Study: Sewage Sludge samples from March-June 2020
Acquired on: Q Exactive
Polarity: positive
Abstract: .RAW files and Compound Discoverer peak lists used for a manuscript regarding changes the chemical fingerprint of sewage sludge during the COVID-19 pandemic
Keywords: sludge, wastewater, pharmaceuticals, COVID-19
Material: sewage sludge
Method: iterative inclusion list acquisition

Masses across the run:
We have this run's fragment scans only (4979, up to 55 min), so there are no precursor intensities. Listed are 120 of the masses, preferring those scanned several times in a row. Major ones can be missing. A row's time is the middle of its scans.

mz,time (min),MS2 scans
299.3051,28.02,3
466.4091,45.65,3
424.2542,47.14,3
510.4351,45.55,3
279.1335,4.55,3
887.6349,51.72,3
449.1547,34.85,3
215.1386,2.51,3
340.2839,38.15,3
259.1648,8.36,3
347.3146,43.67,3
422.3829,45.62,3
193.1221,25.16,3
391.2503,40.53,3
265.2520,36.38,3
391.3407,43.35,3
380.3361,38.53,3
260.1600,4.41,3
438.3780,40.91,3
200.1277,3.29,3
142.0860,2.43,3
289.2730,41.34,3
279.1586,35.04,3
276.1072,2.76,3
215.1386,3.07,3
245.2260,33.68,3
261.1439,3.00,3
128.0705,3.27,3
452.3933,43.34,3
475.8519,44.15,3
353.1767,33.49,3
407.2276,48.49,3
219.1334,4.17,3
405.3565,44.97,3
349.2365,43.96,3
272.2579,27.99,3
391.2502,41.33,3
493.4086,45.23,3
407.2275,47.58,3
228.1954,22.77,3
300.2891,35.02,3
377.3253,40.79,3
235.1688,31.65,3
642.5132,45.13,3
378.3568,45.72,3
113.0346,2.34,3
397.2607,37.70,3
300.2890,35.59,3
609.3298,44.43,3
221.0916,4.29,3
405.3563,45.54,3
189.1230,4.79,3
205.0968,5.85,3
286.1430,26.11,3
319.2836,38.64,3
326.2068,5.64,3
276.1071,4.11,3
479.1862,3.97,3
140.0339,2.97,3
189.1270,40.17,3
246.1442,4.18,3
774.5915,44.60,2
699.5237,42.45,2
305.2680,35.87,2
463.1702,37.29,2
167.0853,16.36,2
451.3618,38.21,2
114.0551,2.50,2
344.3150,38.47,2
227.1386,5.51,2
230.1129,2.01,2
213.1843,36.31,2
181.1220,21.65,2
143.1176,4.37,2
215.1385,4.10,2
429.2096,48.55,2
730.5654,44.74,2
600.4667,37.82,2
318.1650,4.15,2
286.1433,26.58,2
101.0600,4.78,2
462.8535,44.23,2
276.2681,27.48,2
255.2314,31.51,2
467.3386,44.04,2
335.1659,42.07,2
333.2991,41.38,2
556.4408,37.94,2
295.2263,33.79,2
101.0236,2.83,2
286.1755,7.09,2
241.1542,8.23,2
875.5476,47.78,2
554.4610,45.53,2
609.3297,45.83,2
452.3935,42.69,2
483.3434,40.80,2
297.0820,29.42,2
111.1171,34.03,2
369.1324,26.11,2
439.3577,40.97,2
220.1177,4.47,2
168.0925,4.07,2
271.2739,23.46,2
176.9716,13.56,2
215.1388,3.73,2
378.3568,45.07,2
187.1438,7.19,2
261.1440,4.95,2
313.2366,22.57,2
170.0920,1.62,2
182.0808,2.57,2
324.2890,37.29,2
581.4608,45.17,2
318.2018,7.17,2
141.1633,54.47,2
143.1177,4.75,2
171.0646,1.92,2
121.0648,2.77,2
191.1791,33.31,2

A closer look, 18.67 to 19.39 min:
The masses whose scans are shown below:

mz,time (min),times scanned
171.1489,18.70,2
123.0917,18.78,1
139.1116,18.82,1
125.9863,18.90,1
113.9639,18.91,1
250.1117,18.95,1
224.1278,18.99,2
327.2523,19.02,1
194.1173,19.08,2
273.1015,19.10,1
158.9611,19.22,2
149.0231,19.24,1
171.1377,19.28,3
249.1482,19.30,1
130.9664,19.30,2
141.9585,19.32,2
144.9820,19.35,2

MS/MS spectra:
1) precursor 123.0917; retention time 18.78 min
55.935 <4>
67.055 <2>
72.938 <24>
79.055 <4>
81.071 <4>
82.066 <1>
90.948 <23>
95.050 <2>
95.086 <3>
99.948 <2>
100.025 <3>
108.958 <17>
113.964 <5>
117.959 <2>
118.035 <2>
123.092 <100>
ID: Ion formula probably C7H11N2+. The call may need more than this one scan.

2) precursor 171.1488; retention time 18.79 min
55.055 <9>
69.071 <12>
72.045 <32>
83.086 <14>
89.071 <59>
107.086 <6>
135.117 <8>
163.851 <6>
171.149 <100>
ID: [M+H]+ of C9H18N2O; best candidate, uncertain: 3-Cyclohexyl-1,1-dimethylurea, CN(C)C(=O)NC1CCCCC1. Confidence 0.61.
Structure candidates for C9H18N2O [M+H]+, most likely first: 0.61 3-Cyclohexyl-1,1-dimethylurea, CN(C)C(=O)NC1CCCCC1 | 0.39 none of these
Peak assignments: 171.149: C9H19N2O+ (precursor) | 107.086: C8H11+ | 89.071: C3H9N2O+ (loss of C6H10) | 83.086: C6H11+ (loss of C3H8N2O) | 72.045: C3H6NO+ (loss of C6H13N) | 69.071: C5H9+ | 55.055: C4H7+

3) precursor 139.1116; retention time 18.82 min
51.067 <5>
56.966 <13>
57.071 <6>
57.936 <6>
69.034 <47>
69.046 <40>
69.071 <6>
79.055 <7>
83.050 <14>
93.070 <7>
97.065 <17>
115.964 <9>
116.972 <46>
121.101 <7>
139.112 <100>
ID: Ion formula C9H15O+; adduct and structure open.

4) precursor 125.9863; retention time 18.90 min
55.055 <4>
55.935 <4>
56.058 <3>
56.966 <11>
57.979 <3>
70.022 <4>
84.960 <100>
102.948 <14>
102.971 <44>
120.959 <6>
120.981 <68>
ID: Reads as inorganic or metal-containing ion. Confidence 0.80.

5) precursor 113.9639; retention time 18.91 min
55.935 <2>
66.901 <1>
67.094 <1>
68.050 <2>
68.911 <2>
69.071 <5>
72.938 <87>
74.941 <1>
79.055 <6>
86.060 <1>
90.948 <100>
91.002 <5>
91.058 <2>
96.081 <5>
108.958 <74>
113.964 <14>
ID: Likely iron adduct ion: FeC2H4NO+. Confidence 0.97.

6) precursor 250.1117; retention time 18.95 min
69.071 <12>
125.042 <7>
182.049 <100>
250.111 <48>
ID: C11H16N5S+; most likely C11H15N5S as [M+H]+. No structure assigned. Confidence 0.84.
Structure candidates for C11H15N5S [M+H]+, most likely first: 0.22 N-(3-methylbut-2-enyl)-2-methylsulfanyl-7H-purin-6-amine, CSc1nc(NCC=C(C)C)c2[nH]cnc2n1 | 0.06 2-methylsulfanyl-N-pent-1-enyl-7H-purin-6-amine, CCCC=CNc1nc(SC)nc2nc[nH]c12 | 0.72 none of these
Peak assignments: 250.111: C11H16N5S+ (precursor) | 182.049: C6H8N5S+ (loss of C5H8) | 125.042: C7H9S+ | 69.071: C5H9+

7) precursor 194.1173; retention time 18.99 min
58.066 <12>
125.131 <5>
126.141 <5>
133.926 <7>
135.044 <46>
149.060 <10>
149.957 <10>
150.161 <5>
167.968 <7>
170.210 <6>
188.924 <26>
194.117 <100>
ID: Ion formula C11H16NO2+; adduct and structure open.

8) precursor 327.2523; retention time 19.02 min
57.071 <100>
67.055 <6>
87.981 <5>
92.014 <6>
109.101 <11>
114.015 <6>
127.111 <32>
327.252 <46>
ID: Ion formula probably C19H35O4+.
Peak assignments: 327.252: C19H35O4+ (precursor) | 127.111: C8H15O+ | 109.101: C8H13+ | 67.055: C5H7+ | 57.071: C4H9+

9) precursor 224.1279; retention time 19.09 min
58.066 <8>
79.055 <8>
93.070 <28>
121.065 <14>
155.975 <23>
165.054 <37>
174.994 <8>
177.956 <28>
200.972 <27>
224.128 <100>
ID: Ion formula probably C12H18NO3+. Confidence 0.82.
Peak assignments: 224.128: C12H18NO3+ (precursor) | 165.054: C9H9O3+ (loss of C3H9N) | 121.065: C8H9O+ | 93.070: C7H9+ | 79.055: C6H7+ | 58.066: C3H8N+

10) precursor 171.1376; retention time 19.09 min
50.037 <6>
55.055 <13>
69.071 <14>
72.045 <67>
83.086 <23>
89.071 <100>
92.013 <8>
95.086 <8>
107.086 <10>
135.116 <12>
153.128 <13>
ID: C10H19O2+; most likely C10H18O2 as [M+H]+. No structure assigned.

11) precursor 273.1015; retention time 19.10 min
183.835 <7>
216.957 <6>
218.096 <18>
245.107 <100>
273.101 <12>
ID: C18H13N2O+; most likely C18H12N2O as [M+H]+. No structure assigned.

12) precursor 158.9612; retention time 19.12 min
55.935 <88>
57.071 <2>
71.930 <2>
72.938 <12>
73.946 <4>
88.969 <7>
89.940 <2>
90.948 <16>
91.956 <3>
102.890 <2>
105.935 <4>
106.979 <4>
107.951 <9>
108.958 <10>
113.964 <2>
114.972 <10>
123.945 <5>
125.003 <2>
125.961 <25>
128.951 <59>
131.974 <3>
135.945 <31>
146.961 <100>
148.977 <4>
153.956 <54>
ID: Reads as inorganic or metal-containing ion. Confidence 0.80.

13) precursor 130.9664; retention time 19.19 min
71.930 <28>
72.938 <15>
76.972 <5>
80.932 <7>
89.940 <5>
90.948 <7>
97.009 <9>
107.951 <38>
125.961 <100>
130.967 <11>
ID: Reads as inorganic or metal-containing ion. Confidence 0.80.

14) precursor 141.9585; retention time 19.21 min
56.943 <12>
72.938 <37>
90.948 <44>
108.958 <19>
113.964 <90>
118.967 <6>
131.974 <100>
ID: Reads as inorganic or metal-containing ion. Confidence 0.80.

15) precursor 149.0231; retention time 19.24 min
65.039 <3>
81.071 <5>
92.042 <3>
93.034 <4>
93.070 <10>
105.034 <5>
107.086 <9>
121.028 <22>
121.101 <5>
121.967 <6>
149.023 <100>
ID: Ion formula C8H5O3+; adduct and structure open.

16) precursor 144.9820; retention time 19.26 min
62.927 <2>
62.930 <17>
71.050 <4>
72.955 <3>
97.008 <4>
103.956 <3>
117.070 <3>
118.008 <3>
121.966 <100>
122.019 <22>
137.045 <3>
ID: Reads as inorganic or metal-containing ion. Confidence 0.80.

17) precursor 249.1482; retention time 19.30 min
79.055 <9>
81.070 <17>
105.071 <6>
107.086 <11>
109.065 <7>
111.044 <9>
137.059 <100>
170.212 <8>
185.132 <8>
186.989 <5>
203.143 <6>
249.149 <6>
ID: C15H21O3+; most likely C15H20O3 as [M+H]+. No structure assigned. Confidence 0.84.
Peak assignments: 249.149: C15H21O3+ (precursor) | 203.143: C14H19O+ (loss of CH2O2) | 137.059: C8H9O2+ | 111.044: C6H7O2+ | 109.065: C7H9O+ | 107.086: C8H11+ | 105.071: C8H9+ | 81.070: C6H9+ | 79.055: C6H7+

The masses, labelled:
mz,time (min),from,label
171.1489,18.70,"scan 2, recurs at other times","tentatively 3-Cyclohexyl-1,1-dimethylurea, C9H18N2O [M+H]+ (perhaps background, or a peak's tail)"
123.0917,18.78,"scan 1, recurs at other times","tentatively C7H11N2+ (perhaps background, or a peak's tail)"
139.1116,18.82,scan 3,probably C9H15O+
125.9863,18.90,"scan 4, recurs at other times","probably an inorganic or metal-containing ion (perhaps background, or a peak's tail)"
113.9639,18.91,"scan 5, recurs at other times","probably an iron adduct ion (perhaps background, or a peak's tail)"
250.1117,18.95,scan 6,probably C11H15N5S [M+H]+
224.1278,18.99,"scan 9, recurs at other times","tentatively C12H18NO3+ (perhaps background, or a peak's tail)"
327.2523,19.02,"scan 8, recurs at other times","tentatively C19H35O4+ (perhaps background, or a peak's tail)"
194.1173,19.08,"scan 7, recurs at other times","probably C11H16NO2+ (perhaps background, or a peak's tail)"
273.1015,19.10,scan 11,probably C18H12N2O [M+H]+
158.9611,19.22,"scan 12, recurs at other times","probably an inorganic or metal-containing ion (perhaps background, or a peak's tail)"
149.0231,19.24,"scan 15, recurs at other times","probably C8H5O3+ (perhaps background, or a peak's tail)"
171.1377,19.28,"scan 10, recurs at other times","probably C10H18O2 [M+H]+ (perhaps background, or a peak's tail)"
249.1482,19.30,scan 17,probably C15H20O3 [M+H]+
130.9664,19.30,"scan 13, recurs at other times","probably an inorganic or metal-containing ion (perhaps background, or a peak's tail)"
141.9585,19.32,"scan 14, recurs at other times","probably an inorganic or metal-containing ion (perhaps background, or a peak's tail)"
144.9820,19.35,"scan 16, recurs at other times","probably an inorganic or metal-containing ion (perhaps background, or a peak's tail)"